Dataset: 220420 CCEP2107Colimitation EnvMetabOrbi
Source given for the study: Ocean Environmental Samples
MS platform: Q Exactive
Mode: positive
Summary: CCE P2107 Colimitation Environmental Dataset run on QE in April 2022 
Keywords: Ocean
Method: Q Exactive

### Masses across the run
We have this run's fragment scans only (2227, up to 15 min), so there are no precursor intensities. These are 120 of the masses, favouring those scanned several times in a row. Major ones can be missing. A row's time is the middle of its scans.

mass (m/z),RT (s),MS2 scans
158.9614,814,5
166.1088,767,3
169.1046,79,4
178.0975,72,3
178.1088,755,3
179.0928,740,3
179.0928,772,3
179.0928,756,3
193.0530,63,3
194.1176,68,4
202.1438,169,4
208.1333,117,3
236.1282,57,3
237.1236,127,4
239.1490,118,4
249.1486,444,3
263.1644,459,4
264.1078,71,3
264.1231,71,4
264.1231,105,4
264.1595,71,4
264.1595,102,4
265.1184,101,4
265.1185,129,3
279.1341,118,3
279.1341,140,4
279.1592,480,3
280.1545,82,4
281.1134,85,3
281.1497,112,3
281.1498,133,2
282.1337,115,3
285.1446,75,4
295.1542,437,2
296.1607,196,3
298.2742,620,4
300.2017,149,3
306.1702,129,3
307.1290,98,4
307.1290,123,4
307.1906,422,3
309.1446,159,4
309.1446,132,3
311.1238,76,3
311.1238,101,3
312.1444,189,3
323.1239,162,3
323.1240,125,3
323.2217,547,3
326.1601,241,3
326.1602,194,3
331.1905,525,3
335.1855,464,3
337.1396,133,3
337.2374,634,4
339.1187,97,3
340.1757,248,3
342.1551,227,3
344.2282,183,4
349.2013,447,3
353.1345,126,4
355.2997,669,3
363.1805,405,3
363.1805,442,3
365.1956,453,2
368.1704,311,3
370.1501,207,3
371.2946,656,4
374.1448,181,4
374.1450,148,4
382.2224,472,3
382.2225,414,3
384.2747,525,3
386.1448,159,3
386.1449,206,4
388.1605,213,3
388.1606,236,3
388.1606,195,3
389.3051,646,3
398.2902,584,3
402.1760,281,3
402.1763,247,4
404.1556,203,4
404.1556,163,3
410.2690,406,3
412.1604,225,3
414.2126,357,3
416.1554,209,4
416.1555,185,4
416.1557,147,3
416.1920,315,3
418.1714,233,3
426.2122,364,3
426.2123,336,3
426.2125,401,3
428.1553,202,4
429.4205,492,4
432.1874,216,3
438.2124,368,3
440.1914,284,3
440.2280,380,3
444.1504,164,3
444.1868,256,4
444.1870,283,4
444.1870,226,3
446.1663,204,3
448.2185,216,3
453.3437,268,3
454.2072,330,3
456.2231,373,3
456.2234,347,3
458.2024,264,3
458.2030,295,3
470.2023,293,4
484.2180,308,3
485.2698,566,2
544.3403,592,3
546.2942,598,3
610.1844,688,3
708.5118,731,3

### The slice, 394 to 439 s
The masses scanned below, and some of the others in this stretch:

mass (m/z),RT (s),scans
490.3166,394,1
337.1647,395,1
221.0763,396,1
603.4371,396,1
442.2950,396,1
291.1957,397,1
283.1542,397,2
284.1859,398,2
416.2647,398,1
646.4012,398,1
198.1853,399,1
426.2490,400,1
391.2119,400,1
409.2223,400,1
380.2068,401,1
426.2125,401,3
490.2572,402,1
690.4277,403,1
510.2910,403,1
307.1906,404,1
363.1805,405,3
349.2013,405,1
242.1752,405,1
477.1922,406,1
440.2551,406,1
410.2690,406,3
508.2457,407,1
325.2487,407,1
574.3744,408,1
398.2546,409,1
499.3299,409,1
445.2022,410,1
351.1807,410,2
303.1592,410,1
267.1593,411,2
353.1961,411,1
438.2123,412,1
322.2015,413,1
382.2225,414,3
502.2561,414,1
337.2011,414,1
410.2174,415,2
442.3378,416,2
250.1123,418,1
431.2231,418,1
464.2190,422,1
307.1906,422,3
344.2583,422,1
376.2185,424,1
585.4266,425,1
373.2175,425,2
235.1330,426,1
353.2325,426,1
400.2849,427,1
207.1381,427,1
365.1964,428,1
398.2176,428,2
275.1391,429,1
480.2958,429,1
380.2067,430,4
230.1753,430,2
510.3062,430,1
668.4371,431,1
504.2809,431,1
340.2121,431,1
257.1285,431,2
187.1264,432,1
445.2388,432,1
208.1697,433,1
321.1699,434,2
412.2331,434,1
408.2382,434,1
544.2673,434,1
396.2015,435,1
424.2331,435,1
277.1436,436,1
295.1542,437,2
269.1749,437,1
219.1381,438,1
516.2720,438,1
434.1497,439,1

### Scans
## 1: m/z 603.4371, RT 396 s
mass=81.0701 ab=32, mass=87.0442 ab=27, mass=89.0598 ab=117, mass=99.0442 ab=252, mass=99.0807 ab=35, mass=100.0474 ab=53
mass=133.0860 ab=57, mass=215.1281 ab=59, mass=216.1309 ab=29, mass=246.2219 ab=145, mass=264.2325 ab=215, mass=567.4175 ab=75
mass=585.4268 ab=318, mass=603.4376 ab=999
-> C35H59N2O6+; most likely C35H58N2O6 as [M+H]+. No structure assigned.
Peaks:
- 603.4376: C35H59N2O6+ (precursor)
- 585.4268: C35H57N2O5+
- 567.4175: C35H55N2O4+
- 264.2325: C17H30NO+
- 246.2219: C17H28N+
- 215.1281: C11H19O4+
- 99.0807: C6H11O+
- 99.0442: C5H7O2+
- 87.0442: C4H7O2+
- 81.0701: C6H9+

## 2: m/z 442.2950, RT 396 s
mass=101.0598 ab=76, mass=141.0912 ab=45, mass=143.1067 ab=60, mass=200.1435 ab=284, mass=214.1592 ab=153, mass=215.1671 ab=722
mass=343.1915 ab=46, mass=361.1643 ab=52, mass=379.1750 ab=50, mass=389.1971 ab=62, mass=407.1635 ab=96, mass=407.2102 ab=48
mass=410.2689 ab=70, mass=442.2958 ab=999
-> Tentative composition C27H40NO4+. A better scan would help confirm this.
Peaks:
- 442.2958: C27H40NO4+ (precursor)
- 410.2689: C26H36NO3+
- 343.1915: C21H27O4+
- 215.1671: C15H21N+•
- 214.1592: C15H20N+
- 200.1435: C14H18N+
- 143.1067: C8H15O2+
- 141.0912: C8H13O2+
- 101.0598: C5H9O2+

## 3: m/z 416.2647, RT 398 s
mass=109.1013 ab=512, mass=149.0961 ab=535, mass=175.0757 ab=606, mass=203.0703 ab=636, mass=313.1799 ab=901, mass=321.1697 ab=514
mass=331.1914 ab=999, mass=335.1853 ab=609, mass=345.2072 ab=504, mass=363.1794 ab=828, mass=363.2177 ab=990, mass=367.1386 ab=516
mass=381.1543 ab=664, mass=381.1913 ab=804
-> C21H38NO7+; most likely C21H34O7 as [M+NH4]+. No structure assigned.
Peaks:
- 363.2177: C21H31O5+
- 345.2072: C21H29O4+
- 335.1853: C19H27O5+
- 331.1914: C20H27O4+
- 321.1697: C18H25O5+
- 313.1799: C20H25O3+
- 203.0703: C12H11O3+
- 175.0757: C11H11O2+
- 149.0961: C10H13O+
- 109.1013: C8H13+

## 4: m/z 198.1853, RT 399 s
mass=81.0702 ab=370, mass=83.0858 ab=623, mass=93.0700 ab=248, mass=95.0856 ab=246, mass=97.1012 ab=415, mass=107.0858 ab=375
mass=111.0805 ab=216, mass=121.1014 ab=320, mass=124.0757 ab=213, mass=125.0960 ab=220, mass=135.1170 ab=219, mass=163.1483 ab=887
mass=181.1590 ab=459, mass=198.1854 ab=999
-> Ion formula C12H24NO+; adduct and structure open.
Peaks:
- 198.1854: C12H24NO+ (precursor)
- 181.1590: C12H21O+
- 163.1483: C12H19+
- 135.1170: C10H15+
- 125.0960: C8H13O+
- 111.0805: C7H11O+
- 107.0858: C8H11+
- 97.1012: C7H13+
- 95.0856: C7H11+
- 93.0700: C7H9+
- 83.0858: C6H11+
- 81.0702: C6H9+

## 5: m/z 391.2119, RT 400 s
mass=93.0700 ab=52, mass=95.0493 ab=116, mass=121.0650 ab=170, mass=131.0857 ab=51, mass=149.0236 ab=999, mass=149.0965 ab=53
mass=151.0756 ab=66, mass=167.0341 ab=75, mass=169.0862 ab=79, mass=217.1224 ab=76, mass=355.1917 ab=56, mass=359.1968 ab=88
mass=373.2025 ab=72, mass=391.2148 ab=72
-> Ion formula C22H31O6+; adduct and structure open.
Peaks:
- 391.2148: C22H31O6+ (precursor)
- 355.1917: C22H27O4+
- 217.1224: C14H17O2+
- 169.0862: C9H13O3+
- 167.0341: C8H7O4+
- 151.0756: C9H11O2+
- 149.0965: C10H13O+
- 149.0236: C8H5O3+
- 131.0857: C10H11+
- 121.0650: C8H9O+
- 95.0493: C6H7O+
- 93.0700: C7H9+

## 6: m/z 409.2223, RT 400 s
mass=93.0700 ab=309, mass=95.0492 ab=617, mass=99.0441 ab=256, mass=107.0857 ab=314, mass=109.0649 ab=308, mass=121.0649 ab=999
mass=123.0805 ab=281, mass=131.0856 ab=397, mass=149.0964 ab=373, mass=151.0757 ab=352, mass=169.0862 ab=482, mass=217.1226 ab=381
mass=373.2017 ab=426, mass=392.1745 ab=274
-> C22H33O7+; most likely C22H32O7 as [M+H]+. No structure assigned.
Peaks:
- 373.2017: C22H29O5+
- 217.1226: C14H17O2+
- 169.0862: C9H13O3+
- 151.0757: C9H11O2+
- 149.0964: C10H13O+
- 131.0856: C10H11+
- 123.0805: C8H11O+
- 121.0649: C8H9O+
- 109.0649: C7H9O+
- 107.0857: C8H11+
- 99.0441: C5H7O2+
- 95.0492: C6H7O+
- 93.0700: C7H9+

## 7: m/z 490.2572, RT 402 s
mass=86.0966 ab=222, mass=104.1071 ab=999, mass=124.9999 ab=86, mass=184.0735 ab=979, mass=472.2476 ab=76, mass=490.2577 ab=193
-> Formula candidates: C23H41NO8P+ 0.75. If right, neutral C23H40NO8P, [M+H]+. If C23H41NO8P+: assigned product ions: 472.2476 C23H39NO7P+, 184.0735 C5H15NO4P+, 124.9999 C2H6O4P+, 104.1071 C5H14NO+, 86.0966 C5H12N+.

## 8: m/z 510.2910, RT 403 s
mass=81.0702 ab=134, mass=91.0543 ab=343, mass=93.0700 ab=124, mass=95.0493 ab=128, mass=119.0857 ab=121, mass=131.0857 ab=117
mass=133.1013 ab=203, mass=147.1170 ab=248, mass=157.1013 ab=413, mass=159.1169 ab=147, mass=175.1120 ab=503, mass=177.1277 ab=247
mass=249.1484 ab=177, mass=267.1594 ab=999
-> Tentative composition C23H44NO11+.
Peaks:
- 267.1594: C15H23O4+
- 249.1484: C15H21O3+
- 177.1277: C12H17O+
- 175.1120: C12H15O+
- 159.1169: C12H15+
- 157.1013: C12H13+
- 147.1170: C11H15+
- 131.0857: C10H11+
- 119.0857: C9H11+
- 95.0493: C6H7O+
- 93.0700: C7H9+
- 91.0543: C7H7+
- 81.0702: C6H9+

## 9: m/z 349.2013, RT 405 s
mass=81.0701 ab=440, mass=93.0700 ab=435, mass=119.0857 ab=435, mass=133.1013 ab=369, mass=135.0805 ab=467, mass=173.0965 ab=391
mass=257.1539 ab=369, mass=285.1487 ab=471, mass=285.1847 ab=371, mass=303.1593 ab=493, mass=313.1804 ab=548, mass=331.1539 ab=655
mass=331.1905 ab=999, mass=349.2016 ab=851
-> C20H29O5+; most likely C20H28O5 as [M+H]+. No structure assigned.
Peaks:
- 349.2016: C20H29O5+ (precursor)
- 331.1905: C20H27O4+
- 313.1804: C20H25O3+
- 303.1593: C18H23O4+
- 285.1847: C19H25O2+
- 285.1487: C18H21O3+
- 257.1539: C17H21O2+
- 173.0965: C12H13O+
- 135.0805: C9H11O+
- 119.0857: C9H11+
- 93.0700: C7H9+
- 81.0701: C6H9+

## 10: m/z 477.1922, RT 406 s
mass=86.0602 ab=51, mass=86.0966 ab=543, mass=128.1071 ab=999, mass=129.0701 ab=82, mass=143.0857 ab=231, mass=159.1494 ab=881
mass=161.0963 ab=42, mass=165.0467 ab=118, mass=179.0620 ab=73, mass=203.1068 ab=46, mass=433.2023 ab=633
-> Precursor loses CO2 to 433.2023. Low-mass fragments fit 159.1494 C8H19N2O+, 143.0857 C11H11+, 129.0701 C10H9+, 128.1071 C7H14NO+, 86.0966 C5H12N+, 86.0602 C4H8NO+. Formula candidates: C22H35Cl2N2O5+ 0.08.

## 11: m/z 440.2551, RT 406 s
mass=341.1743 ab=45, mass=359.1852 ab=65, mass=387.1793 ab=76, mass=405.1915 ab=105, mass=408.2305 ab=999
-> Tentative composition C25H34N3O4+. This spectrum alone may not be enough to confirm it.

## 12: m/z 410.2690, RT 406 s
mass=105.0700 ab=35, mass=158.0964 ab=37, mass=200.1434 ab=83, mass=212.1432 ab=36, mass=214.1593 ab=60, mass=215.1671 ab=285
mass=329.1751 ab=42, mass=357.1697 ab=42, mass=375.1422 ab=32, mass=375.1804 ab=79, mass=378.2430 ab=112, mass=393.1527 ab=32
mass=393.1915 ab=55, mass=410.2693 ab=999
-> Tentatively COC(=O)C=C1CCC2C3CC=C4C=C(N5CCCC5)CCC4(C)C3C(=O)CC12C or a related isomer (C26H35NO3, [M+H]+).
Peaks:
- 410.2693: C26H36NO3+ (precursor)
- 378.2430: C25H32NO2+
- 215.1671: C15H21N+•
- 214.1593: C15H20N+
- 212.1432: C15H18N+
- 200.1434: C14H18N+
- 158.0964: C11H12N+
- 105.0700: C8H9+
Candidates for C26H35NO3 [M+H]+, with the chance of each:
- COC(=O)C=C1CCC2C3CC=C4C=C(N5CCCC5)CCC4(C)C3C(=O)CC12C (16%)
- something else (84%)

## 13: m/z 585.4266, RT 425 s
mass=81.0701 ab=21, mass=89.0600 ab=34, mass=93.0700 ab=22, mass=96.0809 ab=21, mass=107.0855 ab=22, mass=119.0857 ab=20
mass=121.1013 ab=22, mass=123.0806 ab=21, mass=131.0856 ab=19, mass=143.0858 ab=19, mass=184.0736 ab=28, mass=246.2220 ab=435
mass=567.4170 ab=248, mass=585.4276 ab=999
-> Ion formula C35H57N2O5+; adduct and structure open.
Peaks:
- 585.4276: C35H57N2O5+ (precursor)
- 567.4170: C35H55N2O4+
- 246.2220: C17H28N+
- 143.0858: C11H11+
- 131.0856: C10H11+
- 123.0806: C8H11O+
- 119.0857: C9H11+
- 107.0855: C8H11+
- 96.0809: C6H10N+
- 93.0700: C7H9+
- 81.0701: C6H9+

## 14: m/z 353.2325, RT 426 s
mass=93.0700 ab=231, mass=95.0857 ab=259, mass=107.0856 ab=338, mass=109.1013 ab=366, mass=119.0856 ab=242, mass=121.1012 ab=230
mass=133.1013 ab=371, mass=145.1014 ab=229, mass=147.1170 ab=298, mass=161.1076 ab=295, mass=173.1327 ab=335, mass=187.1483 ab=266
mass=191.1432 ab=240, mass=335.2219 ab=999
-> C20H33O5+; most likely C20H32O5 as [M+H]+. No structure assigned.
Peaks:
- 335.2219: C20H31O4+
- 191.1432: C13H19O+
- 187.1483: C14H19+
- 173.1327: C13H17+
- 147.1170: C11H15+
- 119.0856: C9H11+
- 109.1013: C8H13+
- 107.0856: C8H11+
- 95.0857: C7H11+
- 93.0700: C7H9+

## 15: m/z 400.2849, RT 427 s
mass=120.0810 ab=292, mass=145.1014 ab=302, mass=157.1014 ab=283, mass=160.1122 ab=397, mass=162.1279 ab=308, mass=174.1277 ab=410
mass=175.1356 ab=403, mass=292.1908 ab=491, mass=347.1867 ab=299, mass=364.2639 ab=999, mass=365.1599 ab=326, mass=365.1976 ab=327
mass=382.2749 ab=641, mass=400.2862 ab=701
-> Ion formula C25H38NO3+; adduct and structure open.
Peaks:
- 400.2862: C25H38NO3+ (precursor)
- 382.2749: C25H36NO2+
- 364.2639: C25H34NO+
- 292.1908: C17H26NO3+
- 175.1356: C12H17N+•
- 174.1277: C12H16N+
- 162.1279: C11H16N+
- 160.1122: C11H14N+
- 157.1014: C12H13+
- 120.0810: C8H10N+

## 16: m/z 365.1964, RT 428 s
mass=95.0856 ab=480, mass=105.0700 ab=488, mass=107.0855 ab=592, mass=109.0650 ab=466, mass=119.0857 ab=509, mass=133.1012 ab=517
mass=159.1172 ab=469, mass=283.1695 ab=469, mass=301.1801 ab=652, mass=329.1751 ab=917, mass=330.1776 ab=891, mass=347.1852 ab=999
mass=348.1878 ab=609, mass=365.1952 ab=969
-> C20H29O6+; most likely C20H28O6 as [M+H]+. No structure assigned.
Peaks:
- 365.1952: C20H29O6+ (precursor)
- 347.1852: C20H27O5+
- 329.1751: C20H25O4+
- 301.1801: C19H25O3+
- 283.1695: C19H23O2+
- 159.1172: C12H15+
- 119.0857: C9H11+
- 109.0650: C7H9O+
- 107.0855: C8H11+
- 105.0700: C8H9+
- 95.0856: C7H11+

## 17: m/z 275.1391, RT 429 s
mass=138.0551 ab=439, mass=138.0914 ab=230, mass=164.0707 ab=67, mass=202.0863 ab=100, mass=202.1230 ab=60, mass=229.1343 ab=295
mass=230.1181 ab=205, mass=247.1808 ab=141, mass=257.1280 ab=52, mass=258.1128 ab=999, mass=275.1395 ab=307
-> C15H19N2O3+; most likely C15H18N2O3 as [M+H]+. No structure assigned.
Peaks:
- 275.1395: C15H19N2O3+ (precursor)
- 258.1128: C15H16NO3+
- 257.1280: C15H17N2O2+
- 230.1181: C14H16NO2+
- 229.1343: C14H17N2O+
- 202.1230: C13H16NO+
- 202.0863: C12H12NO2+
- 164.0707: C9H10NO2+
- 138.0914: C8H12NO+
- 138.0551: C7H8NO2+

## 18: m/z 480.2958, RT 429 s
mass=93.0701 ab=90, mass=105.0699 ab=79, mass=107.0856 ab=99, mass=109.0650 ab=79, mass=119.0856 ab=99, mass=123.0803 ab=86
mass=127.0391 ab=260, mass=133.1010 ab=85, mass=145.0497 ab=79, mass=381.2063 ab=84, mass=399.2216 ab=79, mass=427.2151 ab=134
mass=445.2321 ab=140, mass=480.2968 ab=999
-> C26H42NO7+; most likely C26H38O7 as [M+NH4]+. No structure assigned.
Peaks:
- 480.2968: C26H42NO7+ (precursor)
- 381.2063: C24H29O4+
- 145.0497: C6H9O4+
- 127.0391: C6H7O3+
- 123.0803: C8H11O+
- 119.0856: C9H11+
- 109.0650: C7H9O+
- 107.0856: C8H11+
- 105.0699: C8H9+
- 93.0701: C7H9+

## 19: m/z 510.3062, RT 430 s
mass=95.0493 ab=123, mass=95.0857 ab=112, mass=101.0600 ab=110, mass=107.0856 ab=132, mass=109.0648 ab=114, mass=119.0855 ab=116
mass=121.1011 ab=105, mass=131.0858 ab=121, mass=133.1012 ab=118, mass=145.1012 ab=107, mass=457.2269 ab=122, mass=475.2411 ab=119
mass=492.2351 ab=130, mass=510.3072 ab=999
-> Tentative composition C27H44NO8+.
Peaks:
- 510.3072: C27H44NO8+ (precursor)
- 131.0858: C10H11+
- 119.0855: C9H11+
- 109.0648: C7H9O+
- 107.0856: C8H11+
- 101.0600: C5H9O2+
- 95.0857: C7H11+
- 95.0493: C6H7O+

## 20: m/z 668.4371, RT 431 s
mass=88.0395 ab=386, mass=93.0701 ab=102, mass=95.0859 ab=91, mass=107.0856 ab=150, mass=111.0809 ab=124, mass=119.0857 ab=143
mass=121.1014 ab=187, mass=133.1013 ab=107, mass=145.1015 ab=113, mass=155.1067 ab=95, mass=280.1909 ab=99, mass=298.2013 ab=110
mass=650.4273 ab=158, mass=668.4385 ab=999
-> Ion formula C36H62NO10+; adduct and structure open.
Peaks:
- 668.4385: C36H62NO10+ (precursor)
- 650.4273: C36H60NO9+
- 298.2013: C16H28NO4+
- 280.1909: C16H26NO3+
- 155.1067: C9H15O2+
- 119.0857: C9H11+
- 111.0809: C7H11O+
- 107.0856: C8H11+
- 95.0859: C7H11+
- 93.0701: C7H9+
- 88.0395: C3H6NO2+

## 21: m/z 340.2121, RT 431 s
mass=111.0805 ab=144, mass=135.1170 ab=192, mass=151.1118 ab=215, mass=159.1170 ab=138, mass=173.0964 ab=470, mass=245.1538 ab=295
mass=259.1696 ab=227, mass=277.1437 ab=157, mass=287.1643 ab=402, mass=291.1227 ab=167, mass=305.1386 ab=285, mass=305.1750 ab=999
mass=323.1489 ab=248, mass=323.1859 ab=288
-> C18H30NO5+; most likely C18H26O5 as [M+NH4]+. No structure assigned.
Peaks:
- 323.1859: C18H27O5+
- 305.1750: C18H25O4+
- 287.1643: C18H23O3+
- 277.1437: C16H21O4+
- 259.1696: C17H23O2+
- 245.1538: C16H21O2+
- 173.0964: C12H13O+
- 159.1170: C12H15+
- 151.1118: C10H15O+
- 135.1170: C10H15+
- 111.0805: C7H11O+

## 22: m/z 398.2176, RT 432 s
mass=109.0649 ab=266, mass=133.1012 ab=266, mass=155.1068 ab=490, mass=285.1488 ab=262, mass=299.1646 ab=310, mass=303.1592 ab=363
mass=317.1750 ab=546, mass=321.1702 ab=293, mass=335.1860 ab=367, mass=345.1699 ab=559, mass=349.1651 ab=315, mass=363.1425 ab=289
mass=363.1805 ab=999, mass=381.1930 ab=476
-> C20H32NO7+; most likely C20H28O7 as [M+NH4]+. No structure assigned.
Peaks:
- 363.1805: C20H27O6+
- 349.1651: C19H25O6+
- 345.1699: C20H25O5+
- 335.1860: C19H27O5+
- 321.1702: C18H25O5+
- 317.1750: C19H25O4+
- 303.1592: C18H23O4+
- 299.1646: C19H23O3+
- 285.1488: C18H21O3+
- 155.1068: C9H15O2+
- 109.0649: C7H9O+

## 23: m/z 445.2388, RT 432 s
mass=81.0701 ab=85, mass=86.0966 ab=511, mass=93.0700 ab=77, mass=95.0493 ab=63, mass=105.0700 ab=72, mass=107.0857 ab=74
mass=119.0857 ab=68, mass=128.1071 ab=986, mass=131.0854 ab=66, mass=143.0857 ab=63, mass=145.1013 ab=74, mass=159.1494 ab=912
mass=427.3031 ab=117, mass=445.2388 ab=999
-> Low-mass fragments fit 159.1494 C8H19N2O+, 143.0857 C11H11+, 131.0854 C10H11+, 128.1071 C7H14NO+, 119.0857 C9H11+, 107.0857 C8H11+, 105.0700 C8H9+, 95.0493 C6H7O+, 93.0700 C7H9+, 86.0966 C5H12N+, 81.0701 C6H9+.

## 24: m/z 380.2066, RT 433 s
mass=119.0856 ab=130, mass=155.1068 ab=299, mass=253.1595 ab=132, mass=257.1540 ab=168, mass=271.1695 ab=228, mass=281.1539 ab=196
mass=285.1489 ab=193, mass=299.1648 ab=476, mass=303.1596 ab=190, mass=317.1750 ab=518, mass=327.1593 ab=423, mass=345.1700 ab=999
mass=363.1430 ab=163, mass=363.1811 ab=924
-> C20H30NO6+; most likely C20H26O6 as [M+NH4]+. No structure assigned.
Peaks:
- 363.1811: C20H27O6+
- 345.1700: C20H25O5+
- 327.1593: C20H23O4+
- 317.1750: C19H25O4+
- 303.1596: C18H23O4+
- 299.1648: C19H23O3+
- 285.1489: C18H21O3+
- 281.1539: C19H21O2+
- 271.1695: C18H23O2+
- 257.1540: C17H21O2+
- 253.1595: C18H21O+
- 155.1068: C9H15O2+
- 119.0856: C9H11+

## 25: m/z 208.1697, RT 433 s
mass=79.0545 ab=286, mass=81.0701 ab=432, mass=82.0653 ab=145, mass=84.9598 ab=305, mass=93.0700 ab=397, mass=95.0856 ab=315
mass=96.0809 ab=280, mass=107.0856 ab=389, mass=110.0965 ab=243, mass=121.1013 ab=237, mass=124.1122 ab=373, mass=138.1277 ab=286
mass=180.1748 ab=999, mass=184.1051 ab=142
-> Ion formula C13H22NO+; adduct and structure open.
Peaks:
- 180.1748: C12H22N+
- 138.1277: C9H16N+
- 124.1122: C8H14N+
- 110.0965: C7H12N+
- 107.0856: C8H11+
- 96.0809: C6H10N+
- 95.0856: C7H11+
- 93.0700: C7H9+
- 82.0653: C5H8N+
- 81.0701: C6H9+
- 79.0545: C6H7+
Candidates for C13H23NO2 [M+H-H2O]+, with the chance of each:
- 12-cyanododecanoic acid, N#CCCCCCCCCCCCC(=O)O (18%)
- something else (82%)

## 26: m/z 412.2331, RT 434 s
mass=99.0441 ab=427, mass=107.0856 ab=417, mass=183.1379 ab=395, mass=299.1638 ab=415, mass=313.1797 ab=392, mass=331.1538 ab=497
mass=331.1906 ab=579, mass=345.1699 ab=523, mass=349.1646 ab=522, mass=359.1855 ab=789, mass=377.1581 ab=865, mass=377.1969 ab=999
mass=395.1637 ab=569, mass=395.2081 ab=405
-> C21H34NO7+; most likely C21H30O7 as [M+NH4]+. No structure assigned.
Peaks:
- 377.1969: C21H29O6+
- 359.1855: C21H27O5+
- 349.1646: C19H25O6+
- 345.1699: C20H25O5+
- 331.1906: C20H27O4+
- 331.1538: C19H23O5+
- 313.1797: C20H25O3+
- 299.1638: C19H23O3+
- 183.1379: C11H19O2+
- 107.0856: C8H11+
- 99.0441: C5H7O2+

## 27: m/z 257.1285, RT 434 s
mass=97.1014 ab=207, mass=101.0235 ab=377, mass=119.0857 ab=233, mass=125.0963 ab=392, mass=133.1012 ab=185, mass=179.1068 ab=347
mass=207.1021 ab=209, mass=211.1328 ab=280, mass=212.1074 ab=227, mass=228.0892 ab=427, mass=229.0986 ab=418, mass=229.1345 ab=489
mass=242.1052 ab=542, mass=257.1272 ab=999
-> Ion formula C15H17N2O2+; adduct and structure open.
Peaks:
- 257.1272: C15H17N2O2+ (precursor)
- 242.1052: C14H14N2O2+•
- 229.1345: C14H17N2O+
- 228.0892: C13H12N2O2+•
- 212.1074: C14H14NO+
- 179.1068: C11H15O2+
- 125.0963: C8H13O+
- 119.0857: C9H11+
- 97.1014: C7H13+

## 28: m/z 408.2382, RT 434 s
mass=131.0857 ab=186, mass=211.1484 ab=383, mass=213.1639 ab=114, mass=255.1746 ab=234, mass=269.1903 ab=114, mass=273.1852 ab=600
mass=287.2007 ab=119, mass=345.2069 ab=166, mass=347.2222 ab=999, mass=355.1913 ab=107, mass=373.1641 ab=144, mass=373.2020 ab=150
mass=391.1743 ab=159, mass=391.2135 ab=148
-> C22H34NO6+; most likely C22H30O6 as [M+NH4]+. No structure assigned.
Peaks:
- 373.2020: C22H29O5+
- 355.1913: C22H27O4+
- 347.2222: C21H31O4+
- 345.2069: C21H29O4+
- 287.2007: C19H27O2+
- 273.1852: C18H25O2+
- 269.1903: C19H25O+
- 255.1746: C18H23O+
- 213.1639: C16H21+
- 211.1484: C16H19+
- 131.0857: C10H11+

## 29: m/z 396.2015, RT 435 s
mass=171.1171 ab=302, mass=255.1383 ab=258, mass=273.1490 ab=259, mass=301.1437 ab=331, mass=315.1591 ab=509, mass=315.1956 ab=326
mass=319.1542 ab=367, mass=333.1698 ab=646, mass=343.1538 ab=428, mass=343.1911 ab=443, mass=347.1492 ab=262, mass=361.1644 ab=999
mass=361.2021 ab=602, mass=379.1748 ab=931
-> C20H30NO7+; most likely C20H26O7 as [M+NH4]+. No structure assigned.
Peaks:
- 379.1748: C20H27O7+
- 361.1644: C20H25O6+
- 347.1492: C19H23O6+
- 343.1538: C20H23O5+
- 333.1698: C19H25O5+
- 319.1542: C18H23O5+
- 315.1591: C19H23O4+
- 301.1437: C18H21O4+
- 273.1490: C17H21O3+
- 255.1383: C17H19O2+
- 171.1171: C13H15+

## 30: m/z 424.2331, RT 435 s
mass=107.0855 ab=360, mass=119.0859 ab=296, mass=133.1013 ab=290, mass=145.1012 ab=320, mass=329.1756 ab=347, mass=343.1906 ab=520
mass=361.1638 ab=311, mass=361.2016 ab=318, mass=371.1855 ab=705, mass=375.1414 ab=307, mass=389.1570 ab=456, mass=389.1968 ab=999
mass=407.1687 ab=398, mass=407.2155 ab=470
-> C22H34NO7+; most likely C22H30O7 as [M+NH4]+. No structure assigned.
Peaks:
- 389.1968: C22H29O6+
- 371.1855: C22H27O5+
- 361.2016: C21H29O5+
- 343.1906: C21H27O4+
- 329.1756: C20H25O4+
- 119.0859: C9H11+
- 107.0855: C8H11+

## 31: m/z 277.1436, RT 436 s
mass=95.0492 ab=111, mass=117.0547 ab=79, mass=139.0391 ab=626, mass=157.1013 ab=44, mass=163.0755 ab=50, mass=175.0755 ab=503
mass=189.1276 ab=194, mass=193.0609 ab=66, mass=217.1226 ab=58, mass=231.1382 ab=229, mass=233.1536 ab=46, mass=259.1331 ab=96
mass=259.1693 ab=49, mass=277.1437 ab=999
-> Ion formula C16H21O4+; adduct and structure open.
Peaks:
- 277.1437: C16H21O4+ (precursor)
- 259.1331: C16H19O3+
- 233.1536: C15H21O2+
- 231.1382: C15H19O2+
- 217.1226: C14H17O2+
- 189.1276: C13H17O+
- 175.0755: C11H11O2+
- 163.0755: C10H11O2+
- 157.1013: C12H13+
- 139.0391: C7H7O3+
- 117.0547: C5H9O3+
- 95.0492: C6H7O+

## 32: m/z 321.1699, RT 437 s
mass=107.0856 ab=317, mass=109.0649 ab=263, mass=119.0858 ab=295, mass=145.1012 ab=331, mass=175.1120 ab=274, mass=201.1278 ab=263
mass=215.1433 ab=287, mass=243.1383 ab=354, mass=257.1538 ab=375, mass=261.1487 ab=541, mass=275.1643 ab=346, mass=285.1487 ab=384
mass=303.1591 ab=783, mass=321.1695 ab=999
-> C18H25O5+; most likely C18H24O5 as [M+H]+. No structure assigned.
Peaks:
- 321.1695: C18H25O5+ (precursor)
- 303.1591: C18H23O4+
- 285.1487: C18H21O3+
- 275.1643: C17H23O3+
- 261.1487: C16H21O3+
- 257.1538: C17H21O2+
- 243.1383: C16H19O2+
- 215.1433: C15H19O+
- 201.1278: C14H17O+
- 175.1120: C12H15O+
- 119.0858: C9H11+
- 109.0649: C7H9O+
- 107.0856: C8H11+

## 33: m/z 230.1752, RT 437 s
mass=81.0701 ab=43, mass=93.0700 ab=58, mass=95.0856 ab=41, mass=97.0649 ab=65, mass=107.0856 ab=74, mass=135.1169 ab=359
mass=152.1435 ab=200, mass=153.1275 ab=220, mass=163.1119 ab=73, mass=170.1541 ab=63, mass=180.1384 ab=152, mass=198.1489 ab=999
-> C12H24NO3+; most likely C12H23NO3 as [M+H]+. No structure assigned. Class: Fatty Acyls.
Peaks:
- 198.1489: C11H20NO2+
- 180.1384: C11H18NO+
- 170.1541: C10H20NO+
- 163.1119: C11H15O+
- 153.1275: C10H17O+
- 152.1435: C10H18N+
- 135.1169: C10H15+
- 107.0856: C8H11+
- 97.0649: C6H9O+
- 95.0856: C7H11+
- 93.0700: C7H9+
- 81.0701: C6H9+

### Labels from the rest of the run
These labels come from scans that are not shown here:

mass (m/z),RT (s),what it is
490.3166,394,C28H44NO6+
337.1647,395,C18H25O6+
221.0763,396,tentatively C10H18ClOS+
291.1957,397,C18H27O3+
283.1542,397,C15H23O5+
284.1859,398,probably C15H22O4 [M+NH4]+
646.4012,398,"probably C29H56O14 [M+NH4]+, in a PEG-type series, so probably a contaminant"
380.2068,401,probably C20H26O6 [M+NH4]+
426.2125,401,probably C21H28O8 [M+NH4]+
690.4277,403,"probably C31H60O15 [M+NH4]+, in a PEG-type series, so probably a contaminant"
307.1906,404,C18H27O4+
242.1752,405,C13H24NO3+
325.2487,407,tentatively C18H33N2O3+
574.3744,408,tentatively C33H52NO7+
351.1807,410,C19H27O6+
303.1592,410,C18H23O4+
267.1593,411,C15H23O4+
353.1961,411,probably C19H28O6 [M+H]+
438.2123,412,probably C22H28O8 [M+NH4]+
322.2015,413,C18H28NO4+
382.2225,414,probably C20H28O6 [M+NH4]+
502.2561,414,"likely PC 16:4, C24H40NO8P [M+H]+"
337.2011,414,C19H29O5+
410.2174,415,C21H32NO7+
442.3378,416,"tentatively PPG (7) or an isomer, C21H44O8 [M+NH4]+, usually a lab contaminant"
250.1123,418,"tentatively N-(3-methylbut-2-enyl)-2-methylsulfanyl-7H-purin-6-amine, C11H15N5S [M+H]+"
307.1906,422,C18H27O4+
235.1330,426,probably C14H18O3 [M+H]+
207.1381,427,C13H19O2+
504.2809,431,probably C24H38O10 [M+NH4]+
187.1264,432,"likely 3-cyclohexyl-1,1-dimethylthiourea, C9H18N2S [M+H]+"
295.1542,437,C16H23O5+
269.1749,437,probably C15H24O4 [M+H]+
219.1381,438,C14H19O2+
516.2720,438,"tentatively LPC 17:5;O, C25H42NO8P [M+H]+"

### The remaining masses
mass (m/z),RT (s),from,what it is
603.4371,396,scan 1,probably C35H58N2O6 [M+H]+
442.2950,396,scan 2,tentatively C27H40NO4+
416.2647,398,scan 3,probably C21H34O7 [M+NH4]+
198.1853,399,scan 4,C12H24NO+
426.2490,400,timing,probably [M+NH4]+ of the molecule that gives 409.2223 (C22H32O7)
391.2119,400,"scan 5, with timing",probably [M+H-H2O]+ of the molecule that gives 409.2223 (C22H32O7)
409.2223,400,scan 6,probably C22H32O7 [M+H]+
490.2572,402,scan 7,unassigned
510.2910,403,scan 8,tentatively C23H44NO11+
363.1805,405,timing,probably [M+H]+ of the molecule that gives 380.2068 (C20H26O6)
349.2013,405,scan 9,probably C20H28O5 [M+H]+
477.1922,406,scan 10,unassigned
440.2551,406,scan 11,tentatively C25H34N3O4+
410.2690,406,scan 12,"tentatively COC(=O)C=C1CCC2C3CC=C4C=C(N5CCCC5)CCC4(C)C3C(=O)CC12C or an isomer, C26H35NO3 [M+H]+"
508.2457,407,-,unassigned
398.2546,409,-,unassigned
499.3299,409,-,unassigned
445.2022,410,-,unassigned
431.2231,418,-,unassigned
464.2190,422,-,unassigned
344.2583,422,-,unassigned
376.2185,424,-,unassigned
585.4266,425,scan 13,C35H57N2O5+
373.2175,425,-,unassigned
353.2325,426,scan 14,probably C20H32O5 [M+H]+
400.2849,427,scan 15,C25H38NO3+
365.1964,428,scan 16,probably C20H28O6 [M+H]+
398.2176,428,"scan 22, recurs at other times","probably C20H28O7 [M+NH4]+ (perhaps background, or a peak's tail)"
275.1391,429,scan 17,probably C15H18N2O3 [M+H]+
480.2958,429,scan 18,probably C26H38O7 [M+NH4]+
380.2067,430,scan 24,probably C20H26O6 [M+NH4]+
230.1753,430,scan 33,probably C12H23NO3 [M+H]+
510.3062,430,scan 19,tentatively C27H44NO8+
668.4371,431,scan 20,C36H62NO10+
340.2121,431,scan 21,probably C18H26O5 [M+NH4]+
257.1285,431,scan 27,C15H17N2O2+
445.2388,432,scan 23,unassigned
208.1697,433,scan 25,C13H22NO+
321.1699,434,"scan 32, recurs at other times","probably C18H24O5 [M+H]+ (perhaps background, or a peak's tail)"
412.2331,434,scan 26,probably C21H30O7 [M+NH4]+
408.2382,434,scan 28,probably C22H30O6 [M+NH4]+
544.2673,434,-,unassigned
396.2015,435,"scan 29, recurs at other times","probably C20H26O7 [M+NH4]+ (perhaps background, or a peak's tail)"
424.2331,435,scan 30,probably C22H30O7 [M+NH4]+
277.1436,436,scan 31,C16H21O4+
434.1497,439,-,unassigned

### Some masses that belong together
- At 400 s, 3 masses probably come from one molecule, C22H32O7: 409.2223 [M+H]+, 426.2490 [M+NH4]+ and 391.2119 [M+H-H2O]+.
- At 401 s, 2 masses probably come from one molecule, C20H26O6: 380.2068 [M+NH4]+ and 363.1805 [M+H]+.